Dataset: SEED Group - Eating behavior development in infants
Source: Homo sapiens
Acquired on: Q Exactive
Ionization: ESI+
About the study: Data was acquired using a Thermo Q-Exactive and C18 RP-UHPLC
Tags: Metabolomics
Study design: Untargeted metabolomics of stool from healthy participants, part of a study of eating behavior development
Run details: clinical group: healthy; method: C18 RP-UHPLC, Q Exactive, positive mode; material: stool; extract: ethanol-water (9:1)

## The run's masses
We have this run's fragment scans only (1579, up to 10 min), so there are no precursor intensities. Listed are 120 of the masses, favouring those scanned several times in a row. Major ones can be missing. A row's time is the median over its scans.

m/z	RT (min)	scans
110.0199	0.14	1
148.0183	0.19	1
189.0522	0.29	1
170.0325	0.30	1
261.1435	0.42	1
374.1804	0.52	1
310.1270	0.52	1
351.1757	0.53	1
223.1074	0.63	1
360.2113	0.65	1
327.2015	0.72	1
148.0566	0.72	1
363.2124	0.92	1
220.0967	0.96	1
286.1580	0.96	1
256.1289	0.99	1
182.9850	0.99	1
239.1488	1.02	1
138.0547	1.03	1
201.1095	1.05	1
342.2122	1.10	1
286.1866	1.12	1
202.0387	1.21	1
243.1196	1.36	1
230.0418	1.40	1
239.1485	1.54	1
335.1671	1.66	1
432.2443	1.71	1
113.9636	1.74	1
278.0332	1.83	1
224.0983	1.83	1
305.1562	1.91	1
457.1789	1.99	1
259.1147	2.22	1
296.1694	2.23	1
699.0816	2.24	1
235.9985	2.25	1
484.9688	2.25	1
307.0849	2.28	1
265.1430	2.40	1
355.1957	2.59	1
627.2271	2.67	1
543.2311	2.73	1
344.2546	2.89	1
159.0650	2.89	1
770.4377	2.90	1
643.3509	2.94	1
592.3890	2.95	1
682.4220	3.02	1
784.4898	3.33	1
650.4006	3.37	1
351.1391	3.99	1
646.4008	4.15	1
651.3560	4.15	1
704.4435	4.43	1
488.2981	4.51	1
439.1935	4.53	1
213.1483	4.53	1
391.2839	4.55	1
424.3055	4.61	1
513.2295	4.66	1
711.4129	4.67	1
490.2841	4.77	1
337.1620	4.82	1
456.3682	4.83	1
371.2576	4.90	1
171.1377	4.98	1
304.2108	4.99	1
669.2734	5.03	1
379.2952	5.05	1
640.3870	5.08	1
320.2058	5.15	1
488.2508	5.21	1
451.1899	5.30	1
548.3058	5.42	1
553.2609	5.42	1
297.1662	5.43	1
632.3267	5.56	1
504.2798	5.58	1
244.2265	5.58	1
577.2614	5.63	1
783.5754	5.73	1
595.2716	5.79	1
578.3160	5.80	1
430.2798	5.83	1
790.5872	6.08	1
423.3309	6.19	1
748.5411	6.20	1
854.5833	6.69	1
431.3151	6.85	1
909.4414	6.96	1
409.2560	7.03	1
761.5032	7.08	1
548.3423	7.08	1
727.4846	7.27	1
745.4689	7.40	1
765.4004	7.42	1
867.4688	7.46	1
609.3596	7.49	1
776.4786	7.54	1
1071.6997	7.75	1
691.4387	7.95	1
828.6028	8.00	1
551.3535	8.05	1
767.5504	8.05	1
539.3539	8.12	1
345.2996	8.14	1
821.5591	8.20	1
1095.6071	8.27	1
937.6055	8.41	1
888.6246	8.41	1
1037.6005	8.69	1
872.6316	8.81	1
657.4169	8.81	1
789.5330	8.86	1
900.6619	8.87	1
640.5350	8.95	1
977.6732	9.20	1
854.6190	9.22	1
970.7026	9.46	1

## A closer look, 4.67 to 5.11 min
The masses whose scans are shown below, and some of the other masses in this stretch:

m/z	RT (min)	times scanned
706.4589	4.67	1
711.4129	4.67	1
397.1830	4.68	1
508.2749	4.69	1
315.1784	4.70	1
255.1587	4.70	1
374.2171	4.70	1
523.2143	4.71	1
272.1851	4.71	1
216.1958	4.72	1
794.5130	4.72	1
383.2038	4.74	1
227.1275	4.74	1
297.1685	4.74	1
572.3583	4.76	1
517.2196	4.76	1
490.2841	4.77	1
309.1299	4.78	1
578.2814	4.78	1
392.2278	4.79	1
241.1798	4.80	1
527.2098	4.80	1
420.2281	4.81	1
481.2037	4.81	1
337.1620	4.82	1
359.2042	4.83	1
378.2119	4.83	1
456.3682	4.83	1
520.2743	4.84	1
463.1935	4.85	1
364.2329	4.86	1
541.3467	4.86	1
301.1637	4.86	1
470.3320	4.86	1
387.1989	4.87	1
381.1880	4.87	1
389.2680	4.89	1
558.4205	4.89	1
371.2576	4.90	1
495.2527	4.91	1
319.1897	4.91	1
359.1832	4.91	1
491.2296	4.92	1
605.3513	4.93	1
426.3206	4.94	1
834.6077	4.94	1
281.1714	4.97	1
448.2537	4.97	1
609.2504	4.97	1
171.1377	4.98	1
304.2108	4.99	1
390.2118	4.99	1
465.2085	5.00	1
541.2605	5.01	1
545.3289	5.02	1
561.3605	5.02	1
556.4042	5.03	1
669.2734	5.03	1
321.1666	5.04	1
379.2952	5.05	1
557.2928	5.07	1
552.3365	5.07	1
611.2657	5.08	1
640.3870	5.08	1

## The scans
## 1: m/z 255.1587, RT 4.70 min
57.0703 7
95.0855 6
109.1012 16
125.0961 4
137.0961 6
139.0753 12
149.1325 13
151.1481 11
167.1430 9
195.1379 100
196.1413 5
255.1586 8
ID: Ion formula C14H23O4+; adduct and structure open. Estimated probability 0.99.
Annotated peaks: 57.0703 C4H9+ | 95.0855 C7H11+ | 109.1012 C8H13+ | 125.0961 C8H13O+ | 137.0961 C9H13O+ | 139.0753 C8H11O2+ | 149.1325 C11H17+ | 151.1481 C11H19+ | 167.1430 C11H19O+ | 195.1379 C12H19O2+ | 255.1586 precursor

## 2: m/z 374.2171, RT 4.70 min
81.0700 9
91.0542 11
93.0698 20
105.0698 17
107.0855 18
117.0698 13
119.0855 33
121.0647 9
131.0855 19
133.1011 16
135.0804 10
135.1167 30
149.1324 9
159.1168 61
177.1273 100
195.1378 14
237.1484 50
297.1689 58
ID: C18H32NO7+; most likely C18H28O7 as [M+NH4]+. No structure assigned. Estimated probability 0.99.
Annotated peaks: 81.0700 C6H9+ | 91.0542 C7H7+ | 93.0698 C7H9+ | 105.0698 C8H9+ | 107.0855 C8H11+ | 117.0698 C9H9+ | 119.0855 C9H11+ | 121.0647 C8H9O+ | 131.0855 C10H11+ | 135.0804 C9H11O+ | 135.1167 C10H15+ | 149.1324 C11H17+ | 159.1168 C12H15+ | 177.1273 C12H17O+ | 195.1378 C12H19O2+ | 237.1484 C14H21O3+ | 297.1689 C16H25O5+

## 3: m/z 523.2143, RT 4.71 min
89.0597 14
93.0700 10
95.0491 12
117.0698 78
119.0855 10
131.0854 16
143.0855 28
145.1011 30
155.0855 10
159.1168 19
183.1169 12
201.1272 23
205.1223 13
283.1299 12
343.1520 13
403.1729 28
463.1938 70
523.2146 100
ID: C24H36NaO11+; most likely C24H36O11 as [M+Na]+. No structure assigned. Estimated probability 0.96.
Annotated peaks: 89.0597 C4H9O2+ | 93.0700 C7H9+ | 95.0491 C6H7O+ | 117.0698 C9H9+ | 119.0855 C9H11+ | 131.0854 C10H11+ | 143.0855 C11H11+ | 145.1011 C11H13+ | 155.0855 C12H11+ | 159.1168 C12H15+ | 183.1169 C14H15+ | 201.1272 C14H17O+ | 205.1223 C13H17O2+ | 283.1299 C16H20NaO3+ | 343.1520 C18H24NaO5+ | 463.1938 C22H32NaO9+ | 523.2146 precursor

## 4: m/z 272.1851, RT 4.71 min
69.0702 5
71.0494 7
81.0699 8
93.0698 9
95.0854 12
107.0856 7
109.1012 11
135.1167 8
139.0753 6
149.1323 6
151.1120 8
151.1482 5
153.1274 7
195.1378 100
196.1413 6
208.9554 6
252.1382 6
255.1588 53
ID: Ion formula C14H26NO4+; adduct and structure open. Estimated probability 1.00.
Annotated peaks: 69.0702 C5H9+ | 71.0494 C4H7O+ | 81.0699 C6H9+ | 93.0698 C7H9+ | 95.0854 C7H11+ | 107.0856 C8H11+ | 109.1012 C8H13+ | 135.1167 C10H15+ | 139.0753 C8H11O2+ | 149.1323 C11H17+ | 151.1120 C10H15O+ | 151.1482 C11H19+ | 153.1274 C10H17O+ | 195.1378 C12H19O2+ | 255.1588 C14H23O4+

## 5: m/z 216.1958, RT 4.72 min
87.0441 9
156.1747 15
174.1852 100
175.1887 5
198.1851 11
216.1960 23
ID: Ion formula C12H26NO2+; adduct and structure open. Estimated probability 1.00. Likely class: Carboxylic acids and derivatives.
Annotated peaks: 87.0441 C4H7O2+ | 156.1747 C10H22N+ | 174.1852 C10H24NO+ | 198.1851 C12H24NO+ | 216.1960 precursor

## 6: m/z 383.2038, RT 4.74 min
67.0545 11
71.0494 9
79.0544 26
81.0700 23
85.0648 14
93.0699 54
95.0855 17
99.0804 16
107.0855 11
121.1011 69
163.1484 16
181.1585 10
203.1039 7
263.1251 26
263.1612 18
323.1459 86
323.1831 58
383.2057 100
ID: C18H32NaO7+; most likely C18H32O7 as [M+Na]+. No structure assigned. Estimated probability 0.97.
Annotated peaks: 67.0545 C5H7+ | 71.0494 C4H7O+ | 79.0544 C6H7+ | 81.0700 C6H9+ | 85.0648 C5H9O+ | 93.0699 C7H9+ | 95.0855 C7H11+ | 99.0804 C6H11O+ | 107.0855 C8H11+ | 121.1011 C9H13+ | 163.1484 C12H19+ | 181.1585 C12H21O+ | 203.1039 C11H16NaO2+ | 263.1251 C13H20NaO4+ | 263.1612 C14H24NaO3+ | 323.1459 C15H24NaO6+ | 323.1831 C16H28NaO5+ | 383.2057 precursor

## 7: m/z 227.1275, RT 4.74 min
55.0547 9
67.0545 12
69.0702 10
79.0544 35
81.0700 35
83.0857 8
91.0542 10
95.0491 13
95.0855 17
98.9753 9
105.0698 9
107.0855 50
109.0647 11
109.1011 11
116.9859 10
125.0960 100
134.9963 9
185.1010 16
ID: C12H19O4+; most likely C12H18O4 as [M+H]+. No structure assigned. Estimated probability 0.92.
Annotated peaks: 55.0547 C4H7+ | 67.0545 C5H7+ | 69.0702 C5H9+ | 79.0544 C6H7+ | 81.0700 C6H9+ | 83.0857 C6H11+ | 91.0542 C7H7+ | 95.0491 C6H7O+ | 95.0855 C7H11+ | 105.0698 C8H9+ | 107.0855 C8H11+ | 109.0647 C7H9O+ | 109.1011 C8H13+ | 125.0960 C8H13O+
Possible structures for C12H18O4 [M+H]+ (probability): CC(=O)OC(C)=C(C)C(C)=C(C)OC(C)=O: 8% | (5-acetyloxy-2,5-dimethylhex-3-yn-2-yl) acetate, CC(=O)OC(C)(C)C#CC(C)(C)OC(C)=O: 7% | [(4E,6E)-3-acetyloxyocta-4,6-dien-2-yl] acetate, CC=CC=CC(OC(C)=O)C(C)OC(C)=O: 6% | not listed: 79%

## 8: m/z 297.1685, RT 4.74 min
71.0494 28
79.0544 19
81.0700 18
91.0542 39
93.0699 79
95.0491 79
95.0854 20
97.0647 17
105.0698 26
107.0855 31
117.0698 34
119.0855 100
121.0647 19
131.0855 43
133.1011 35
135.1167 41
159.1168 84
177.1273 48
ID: The ion is best explained as C16H25O5+.
Annotated peaks: 71.0494 C4H7O+ | 79.0544 C6H7+ | 81.0700 C6H9+ | 91.0542 C7H7+ | 93.0699 C7H9+ | 95.0491 C6H7O+ | 95.0854 C7H11+ | 97.0647 C6H9O+ | 105.0698 C8H9+ | 107.0855 C8H11+ | 117.0698 C9H9+ | 119.0855 C9H11+ | 121.0647 C8H9O+ | 131.0855 C10H11+ | 135.1167 C10H15+ | 159.1168 C12H15+ | 177.1273 C12H17O+

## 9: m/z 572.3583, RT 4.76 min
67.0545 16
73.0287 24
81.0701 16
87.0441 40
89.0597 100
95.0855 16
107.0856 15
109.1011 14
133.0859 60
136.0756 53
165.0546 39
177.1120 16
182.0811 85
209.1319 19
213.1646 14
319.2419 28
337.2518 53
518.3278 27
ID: Tyr-CA, CC(CCC(=O)NC(Cc1ccc(O)cc1)C(=O)O)C1CCC2C3C(O)CC4CC(O)CCC4(C)C3CC(O)C12C or a close isomer (C33H49NO7, [M+H]+). Estimated probability 0.91. Likely class: Steroids and steroid derivatives.
Annotated peaks: 67.0545 C5H7+ | 73.0287 C3H5O2+ | 81.0701 C6H9+ | 87.0441 C4H7O2+ | 95.0855 C7H11+ | 107.0856 C8H11+ | 109.1011 C8H13+ | 136.0756 C8H10NO+ | 165.0546 C9H9O3+ | 182.0811 C9H12NO3+ | 209.1319 C16H17+ | 213.1646 C16H21+ | 319.2419 C24H31+ | 337.2518 C24H33O+ | 518.3278 C33H44NO4+
Possible structures for C33H49NO7 [M+H]+ (probability): Tyr-CA, CC(CCC(=O)NC(Cc1ccc(O)cc1)C(=O)O)C1CCC2C3C(O)CC4CC(O)CCC4(C)C3CC(O)C12C: 14% | not listed: 86%

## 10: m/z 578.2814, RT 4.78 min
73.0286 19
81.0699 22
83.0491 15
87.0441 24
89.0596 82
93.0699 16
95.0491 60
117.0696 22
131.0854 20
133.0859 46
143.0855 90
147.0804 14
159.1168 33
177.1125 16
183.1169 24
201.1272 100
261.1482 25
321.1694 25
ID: C26H44NO13+; most likely C26H40O13 as [M+NH4]+. No structure assigned. Estimated probability 0.99.
Annotated peaks: 73.0286 C3H5O2+ | 81.0699 C6H9+ | 83.0491 C5H7O+ | 87.0441 C4H7O2+ | 89.0596 C4H9O2+ | 93.0699 C7H9+ | 95.0491 C6H7O+ | 117.0696 C9H9+ | 131.0854 C10H11+ | 143.0855 C11H11+ | 147.0804 C10H11O+ | 159.1168 C12H15+ | 177.1125 C8H17O4+ | 183.1169 C14H15+ | 201.1272 C14H17O+ | 261.1482 C16H21O3+ | 321.1694 C18H25O5+

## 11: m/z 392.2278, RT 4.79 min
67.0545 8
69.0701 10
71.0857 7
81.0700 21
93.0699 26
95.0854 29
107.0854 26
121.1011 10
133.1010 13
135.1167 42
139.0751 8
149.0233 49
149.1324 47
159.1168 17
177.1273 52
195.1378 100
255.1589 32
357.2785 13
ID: C18H34NO8+; most likely C18H30O8 as [M+NH4]+. No structure assigned. Estimated probability 1.00. Likely class: Carboxylic acids and derivatives.
Annotated peaks: 67.0545 C5H7+ | 69.0701 C5H9+ | 71.0857 C5H11+ | 81.0700 C6H9+ | 93.0699 C7H9+ | 95.0854 C7H11+ | 107.0854 C8H11+ | 121.1011 C9H13+ | 135.1167 C10H15+ | 139.0751 C8H11O2+ | 149.0233 C8H5O3+ | 149.1324 C11H17+ | 159.1168 C12H15+ | 177.1273 C12H17O+ | 195.1378 C12H19O2+ | 255.1589 C14H23O4+

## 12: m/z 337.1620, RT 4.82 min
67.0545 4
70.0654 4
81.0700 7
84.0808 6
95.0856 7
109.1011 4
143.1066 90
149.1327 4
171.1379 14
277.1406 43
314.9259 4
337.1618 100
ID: C16H26NaO6+; most likely C16H26O6 as [M+Na]+. No structure assigned. Estimated probability 0.90.
Annotated peaks: 67.0545 C5H7+ | 81.0700 C6H9+ | 95.0856 C7H11+ | 109.1011 C8H13+ | 143.1066 C8H15O2+ | 149.1327 C11H17+ | 171.1379 C10H19O2+ | 277.1406 C14H22NaO4+ | 337.1618 precursor

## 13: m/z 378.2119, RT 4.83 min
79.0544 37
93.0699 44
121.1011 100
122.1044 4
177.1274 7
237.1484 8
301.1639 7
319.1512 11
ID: C17H32NO8+; most likely C17H28O8 as [M+NH4]+. No structure assigned. Estimated probability 0.99. Likely class: Carboxylic acids and derivatives.
Annotated peaks: 79.0544 C6H7+ | 93.0699 C7H9+ | 121.1011 C9H13+ | 177.1274 C12H17O+ | 237.1484 C14H21O3+ | 301.1639 C15H25O6+
Possible structures for C17H28O8 [M+NH4]+ (probability): 4,6,8-triacetyloxynonan-2-yl acetate, CC(=O)OC(C)CC(CC(CC(C)OC(C)=O)OC(C)=O)OC(C)=O: 21% | [5-acetyloxy-3,3-bis(2-acetyloxyethyl)pentyl] acetate, CC(=O)OCCC(CCOC(C)=O)(CCOC(C)=O)CCOC(C)=O: 14% | [(2R,3R,4R,5S)-3,4,5-triacetyloxynonan-2-yl] acetate, CCCCC(OC(C)=O)C(OC(C)=O)C(OC(C)=O)C(C)OC(C)=O: 6% | not listed: 59%

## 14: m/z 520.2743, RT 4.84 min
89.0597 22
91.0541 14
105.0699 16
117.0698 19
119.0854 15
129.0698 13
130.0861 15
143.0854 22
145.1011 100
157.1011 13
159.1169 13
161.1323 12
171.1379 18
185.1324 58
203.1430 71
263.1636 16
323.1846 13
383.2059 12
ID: C24H42NO11+; most likely C24H38O11 as [M+NH4]+. No structure assigned. Estimated probability 0.93.
Annotated peaks: 89.0597 C4H9O2+ | 91.0541 C7H7+ | 105.0699 C8H9+ | 117.0698 C9H9+ | 119.0854 C9H11+ | 129.0698 C10H9+ | 143.0854 C11H11+ | 145.1011 C11H13+ | 157.1011 C12H13+ | 159.1169 C12H15+ | 161.1323 C12H17+ | 171.1379 C10H19O2+ | 185.1324 C14H17+ | 203.1430 C14H19O+ | 263.1636 C16H23O3+ | 323.1846 C18H27O5+ | 383.2059 C20H31O7+

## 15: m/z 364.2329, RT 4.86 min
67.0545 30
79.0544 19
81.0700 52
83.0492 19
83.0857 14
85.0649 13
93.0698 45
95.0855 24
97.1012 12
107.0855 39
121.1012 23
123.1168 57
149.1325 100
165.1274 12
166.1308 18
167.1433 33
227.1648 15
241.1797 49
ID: C17H34NO7+; most likely C17H30O7 as [M+NH4]+. No structure assigned. Estimated probability 0.98.
Annotated peaks: 67.0545 C5H7+ | 79.0544 C6H7+ | 81.0700 C6H9+ | 83.0492 C5H7O+ | 83.0857 C6H11+ | 85.0649 C5H9O+ | 93.0698 C7H9+ | 95.0855 C7H11+ | 97.1012 C7H13+ | 107.0855 C8H11+ | 121.1012 C9H13+ | 123.1168 C9H15+ | 149.1325 C11H17+ | 165.1274 C11H17O+ | 167.1433 C11H19O+ | 227.1648 C13H23O3+ | 241.1797 C14H25O3+

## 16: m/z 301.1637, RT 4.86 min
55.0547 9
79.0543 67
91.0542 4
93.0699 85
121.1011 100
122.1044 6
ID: C15H25O6+; most likely C15H24O6 as [M+H]+. No structure assigned. Estimated probability 0.90.
Annotated peaks: 55.0547 C4H7+ | 79.0543 C6H7+ | 91.0542 C7H7+ | 93.0699 C7H9+ | 121.1011 C9H13+

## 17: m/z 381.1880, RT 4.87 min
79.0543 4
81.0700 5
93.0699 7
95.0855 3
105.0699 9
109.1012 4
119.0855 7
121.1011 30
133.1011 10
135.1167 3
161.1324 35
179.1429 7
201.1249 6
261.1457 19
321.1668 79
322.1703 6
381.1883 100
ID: C18H30NaO7+; most likely C18H30O7 as [M+Na]+. No structure assigned. Estimated probability 0.99.
Annotated peaks: 79.0543 C6H7+ | 81.0700 C6H9+ | 93.0699 C7H9+ | 95.0855 C7H11+ | 105.0699 C8H9+ | 109.1012 C8H13+ | 119.0855 C9H11+ | 121.1011 C9H13+ | 135.1167 C10H15+ | 161.1324 C12H17+ | 179.1429 C12H19O+ | 201.1249 C12H18NaO+ | 261.1457 C14H22NaO3+ | 321.1668 C16H26NaO5+ | 381.1883 precursor

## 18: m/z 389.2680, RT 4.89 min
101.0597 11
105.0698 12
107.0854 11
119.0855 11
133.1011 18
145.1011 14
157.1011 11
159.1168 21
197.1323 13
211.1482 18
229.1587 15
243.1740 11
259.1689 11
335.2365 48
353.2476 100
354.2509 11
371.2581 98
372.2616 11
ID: Ion formula C24H37O4+; adduct and structure open. Estimated probability 1.00. Likely class: Steroids and steroid derivatives.
Annotated peaks: 101.0597 C5H9O2+ | 105.0698 C8H9+ | 107.0854 C8H11+ | 119.0855 C9H11+ | 145.1011 C11H13+ | 157.1011 C12H13+ | 159.1168 C12H15+ | 197.1323 C15H17+ | 211.1482 C16H19+ | 229.1587 C16H21O+ | 243.1740 C17H23O+ | 259.1689 C17H23O2+ | 335.2365 C24H31O+ | 353.2476 C24H33O2+ | 371.2581 C24H35O3+

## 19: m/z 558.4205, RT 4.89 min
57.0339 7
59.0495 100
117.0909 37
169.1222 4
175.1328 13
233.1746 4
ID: Best structure, with high confidence: PPG (9), CC(O)COC(C)COC(C)COC(C)COC(C)COC(C)COC(C)COC(C)COC(C)CO (C27H56O10, [M+NH4]+). Estimated probability 0.97. Likely class: Organooxygen compounds.
Annotated peaks: 57.0339 C3H5O+ | 59.0495 C3H7O+ | 117.0909 C6H13O2+ | 169.1222 C10H17O2+ | 175.1328 C9H19O3+ | 233.1746 C12H25O4+
Possible structures for C27H56O10 [M+NH4]+ (probability): PPG (9), CC(O)COC(C)COC(C)COC(C)COC(C)COC(C)COC(C)COC(C)COC(C)CO: 97% | not listed: 3%

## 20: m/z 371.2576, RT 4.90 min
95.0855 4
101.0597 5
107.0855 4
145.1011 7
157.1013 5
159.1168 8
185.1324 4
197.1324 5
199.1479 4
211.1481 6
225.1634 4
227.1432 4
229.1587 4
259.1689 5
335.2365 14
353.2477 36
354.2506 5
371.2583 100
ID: Ion formula C24H35O3+; adduct and structure open. Estimated probability 1.00. Likely class: Steroids and steroid derivatives.
Annotated peaks: 95.0855 C7H11+ | 101.0597 C5H9O2+ | 107.0855 C8H11+ | 145.1011 C11H13+ | 157.1013 C12H13+ | 159.1168 C12H15+ | 185.1324 C14H17+ | 197.1324 C15H17+ | 199.1479 C15H19+ | 211.1481 C16H19+ | 225.1634 C17H21+ | 227.1432 C16H19O+ | 229.1587 C16H21O+ | 259.1689 C17H23O2+ | 335.2365 C24H31O+ | 353.2477 C24H33O2+ | 371.2583 precursor

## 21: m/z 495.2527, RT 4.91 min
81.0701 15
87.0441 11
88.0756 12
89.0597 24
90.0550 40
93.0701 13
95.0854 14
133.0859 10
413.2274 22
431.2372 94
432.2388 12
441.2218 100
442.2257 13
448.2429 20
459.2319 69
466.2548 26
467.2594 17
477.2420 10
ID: Candidate ion formulas, none certain: C25H39N2O6S+ 0.33. Losses from the precursor: CO to 467.2594, 2 H2O to 459.2319, 3 H2O to 441.2218, CH2O2 + H2O to 431.2372. Fragments with one fitting formula: 95.0854 C7H11+, 93.0701 C7H9+, 90.0550 C3H8NO2+, 89.0597 C4H9O2+, 88.0756 C4H10NO+, 87.0441 C4H7O2+, 81.0701 C6H9+. Commonly read as 89.0597 (polyethylene glycol unit), though other structures fit.

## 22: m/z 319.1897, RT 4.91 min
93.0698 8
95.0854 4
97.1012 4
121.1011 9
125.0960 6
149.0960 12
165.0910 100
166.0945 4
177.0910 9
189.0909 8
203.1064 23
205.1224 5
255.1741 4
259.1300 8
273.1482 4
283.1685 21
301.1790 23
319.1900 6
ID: Ion formula C19H27O4+; adduct and structure open. Estimated probability 1.00.
Annotated peaks: 93.0698 C7H9+ | 95.0854 C7H11+ | 97.1012 C7H13+ | 121.1011 C9H13+ | 125.0960 C8H13O+ | 149.0960 C10H13O+ | 165.0910 C10H13O2+ | 177.0910 C11H13O2+ | 189.0909 C12H13O2+ | 203.1064 C13H15O2+ | 205.1224 C13H17O2+ | 255.1741 C18H23O+ | 273.1482 C17H21O3+ | 283.1685 C19H23O2+ | 301.1790 C19H25O3+ | 319.1900 precursor

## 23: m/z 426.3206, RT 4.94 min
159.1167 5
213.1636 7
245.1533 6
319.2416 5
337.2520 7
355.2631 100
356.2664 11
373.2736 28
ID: C24H40O5, seen as [M+NH4]+. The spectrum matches cholic acid, CC(CCC(=O)O)C1CCC2C3C(O)CC4CC(O)CCC4(C)C3CC(O)C12C (MSI level 2). Compound class: Lipids and lipid-like molecules / Steroids and steroid derivatives.
Annotated peaks: 159.1167 C12H15+ | 213.1636 C16H21+ | 337.2520 C24H33O+ | 355.2631 C24H35O2+ | 373.2736 C24H37O3+

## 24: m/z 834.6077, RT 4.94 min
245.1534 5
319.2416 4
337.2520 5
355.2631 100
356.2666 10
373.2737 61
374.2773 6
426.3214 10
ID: Appears at about the same time as scan 23, and together they fit one molecule, C24H40O5, as [M+NH4]+ there and [2M+NH4]+ here. So this ion is probably C48H84NO10+.
Annotated peaks: 245.1534 C16H21O2+ | 319.2416 C24H31+ | 337.2520 C24H33O+ | 355.2631 C24H35O2+ | 373.2737 C24H37O3+ | 426.3214 C24H44NO5+

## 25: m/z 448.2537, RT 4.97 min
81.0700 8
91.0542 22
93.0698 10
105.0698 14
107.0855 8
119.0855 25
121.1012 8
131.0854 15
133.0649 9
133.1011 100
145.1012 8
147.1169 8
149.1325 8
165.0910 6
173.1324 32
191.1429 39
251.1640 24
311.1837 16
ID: C21H38NO9+; most likely C21H34O9 as [M+NH4]+. No structure assigned. Estimated probability 0.97.
Annotated peaks: 81.0700 C6H9+ | 91.0542 C7H7+ | 93.0698 C7H9+ | 105.0698 C8H9+ | 107.0855 C8H11+ | 119.0855 C9H11+ | 121.1012 C9H13+ | 131.0854 C10H11+ | 133.0649 C9H9O+ | 145.1012 C11H13+ | 147.1169 C11H15+ | 149.1325 C11H17+ | 165.0910 C10H13O2+ | 173.1324 C13H17+ | 191.1429 C13H19O+ | 251.1640 C15H23O3+ | 311.1837 C17H27O5+

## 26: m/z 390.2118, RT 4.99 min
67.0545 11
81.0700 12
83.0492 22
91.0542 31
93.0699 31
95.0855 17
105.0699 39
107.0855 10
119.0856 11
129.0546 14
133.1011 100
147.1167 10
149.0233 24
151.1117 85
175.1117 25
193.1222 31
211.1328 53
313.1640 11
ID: C18H32NO8+; most likely C18H28O8 as [M+NH4]+. No structure assigned. Estimated probability 0.99. Likely class: Carboxylic acids and derivatives.
Annotated peaks: 67.0545 C5H7+ | 81.0700 C6H9+ | 83.0492 C5H7O+ | 91.0542 C7H7+ | 93.0699 C7H9+ | 95.0855 C7H11+ | 105.0699 C8H9+ | 107.0855 C8H11+ | 119.0856 C9H11+ | 129.0546 C6H9O3+ | 147.1167 C11H15+ | 149.0233 C8H5O3+ | 151.1117 C10H15O+ | 175.1117 C12H15O+ | 193.1222 C12H17O2+ | 211.1328 C12H19O3+ | 313.1640 C16H25O6+

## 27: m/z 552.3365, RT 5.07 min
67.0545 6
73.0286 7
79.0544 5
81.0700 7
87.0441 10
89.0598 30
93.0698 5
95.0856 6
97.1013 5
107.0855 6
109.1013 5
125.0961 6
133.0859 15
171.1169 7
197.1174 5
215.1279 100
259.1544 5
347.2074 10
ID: C26H50NO11+; most likely C26H46O11 as [M+NH4]+. No structure assigned. Estimated probability 0.97.
Annotated peaks: 67.0545 C5H7+ | 73.0286 C3H5O2+ | 79.0544 C6H7+ | 81.0700 C6H9+ | 87.0441 C4H7O2+ | 89.0598 C4H9O2+ | 93.0698 C7H9+ | 95.0856 C7H11+ | 97.1013 C7H13+ | 107.0855 C8H11+ | 109.1013 C8H13+ | 125.0961 C8H13O+ | 171.1169 C13H15+ | 197.1174 C11H17O3+ | 215.1279 C11H19O4+ | 259.1544 C13H23O5+ | 347.2074 C17H31O7+
Possible structures for C26H46O11 [M+NH4]+ (probability): O=C(O)CCCCCCCC(=O)OCCOCCOCCOCCOC(=O)CCCCCCCC(=O)O (in silico): 13% | not listed: 87%

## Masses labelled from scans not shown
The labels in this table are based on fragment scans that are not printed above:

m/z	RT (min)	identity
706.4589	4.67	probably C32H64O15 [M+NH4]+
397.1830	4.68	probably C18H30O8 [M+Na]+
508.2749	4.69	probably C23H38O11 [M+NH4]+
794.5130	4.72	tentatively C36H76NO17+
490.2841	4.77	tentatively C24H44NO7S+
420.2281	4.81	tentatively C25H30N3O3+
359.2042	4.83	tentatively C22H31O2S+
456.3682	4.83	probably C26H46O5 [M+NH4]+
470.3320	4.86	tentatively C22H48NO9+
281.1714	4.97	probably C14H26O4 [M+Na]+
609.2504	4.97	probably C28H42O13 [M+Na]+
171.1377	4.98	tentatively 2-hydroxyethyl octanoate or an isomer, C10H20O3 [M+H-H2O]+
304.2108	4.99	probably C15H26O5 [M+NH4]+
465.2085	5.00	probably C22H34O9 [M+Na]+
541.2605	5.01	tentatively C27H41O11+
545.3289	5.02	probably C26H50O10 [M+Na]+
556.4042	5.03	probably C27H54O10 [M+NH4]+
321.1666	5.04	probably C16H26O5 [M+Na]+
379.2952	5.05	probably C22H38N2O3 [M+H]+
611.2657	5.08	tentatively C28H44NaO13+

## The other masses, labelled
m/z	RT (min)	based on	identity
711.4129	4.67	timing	probably [M+Na]+ of the molecule that gives 706.4589 (C32H64O15)
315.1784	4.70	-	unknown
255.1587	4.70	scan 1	C14H23O4+
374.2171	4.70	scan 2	probably C18H28O7 [M+NH4]+
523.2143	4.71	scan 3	probably C24H36O11 [M+Na]+
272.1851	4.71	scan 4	C14H26NO4+
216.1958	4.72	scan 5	C12H26NO2+
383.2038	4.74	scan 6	probably C18H32O7 [M+Na]+
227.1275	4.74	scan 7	probably C12H18O4 [M+H]+
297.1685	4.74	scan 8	C16H25O5+
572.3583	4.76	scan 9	Tyr-CA or an isomer, C33H49NO7 [M+H]+
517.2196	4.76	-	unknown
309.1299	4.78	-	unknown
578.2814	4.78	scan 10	probably C26H40O13 [M+NH4]+
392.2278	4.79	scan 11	probably C18H30O8 [M+NH4]+
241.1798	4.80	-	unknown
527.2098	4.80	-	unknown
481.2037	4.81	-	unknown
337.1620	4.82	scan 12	probably C16H26O6 [M+Na]+
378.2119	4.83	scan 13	probably C17H28O8 [M+NH4]+
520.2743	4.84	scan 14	probably C24H38O11 [M+NH4]+
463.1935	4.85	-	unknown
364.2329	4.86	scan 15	probably C17H30O7 [M+NH4]+
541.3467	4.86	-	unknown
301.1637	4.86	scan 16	probably C15H24O6 [M+H]+
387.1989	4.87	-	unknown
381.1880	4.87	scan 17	probably C18H30O7 [M+Na]+
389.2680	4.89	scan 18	C24H37O4+
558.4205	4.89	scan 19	PPG (9), C27H56O10 [M+NH4]+, usually a lab contaminant
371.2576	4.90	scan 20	C24H35O3+
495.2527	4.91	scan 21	unknown
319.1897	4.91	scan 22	C19H27O4+
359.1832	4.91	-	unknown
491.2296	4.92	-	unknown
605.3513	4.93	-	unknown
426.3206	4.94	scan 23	putatively cholic acid, C24H40O5 [M+NH4]+
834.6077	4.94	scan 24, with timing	probably [2M+NH4]+ of the molecule that gives 426.3206 (putatively cholic acid)
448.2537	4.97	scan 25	probably C21H34O9 [M+NH4]+
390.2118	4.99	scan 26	probably C18H28O8 [M+NH4]+
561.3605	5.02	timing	probably [M+Na]+ of the molecule that gives 556.4042 (C27H54O10)
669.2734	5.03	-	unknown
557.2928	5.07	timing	probably [M+Na]+ of the molecule that gives 552.3365 (C26H46O11)
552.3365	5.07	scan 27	probably C26H46O11 [M+NH4]+
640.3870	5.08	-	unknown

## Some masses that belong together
- At 4.67 min, 2 masses probably come from one molecule, C32H64O15: 706.4589 [M+NH4]+ and 711.4129 [M+Na]+.
- At 4.94 min, 2 masses probably come from one molecule, putatively cholic acid (C24H40O5): 426.3206 [M+NH4]+ and 834.6077 [2M+NH4]+.
- At 5.03 min, 2 masses probably come from one molecule, C27H54O10: 556.4042 [M+NH4]+ and 561.3605 [M+Na]+.
- At 5.07 min, 2 masses probably come from one molecule, C26H46O11: 552.3365 [M+NH4]+ and 557.2928 [M+Na]+.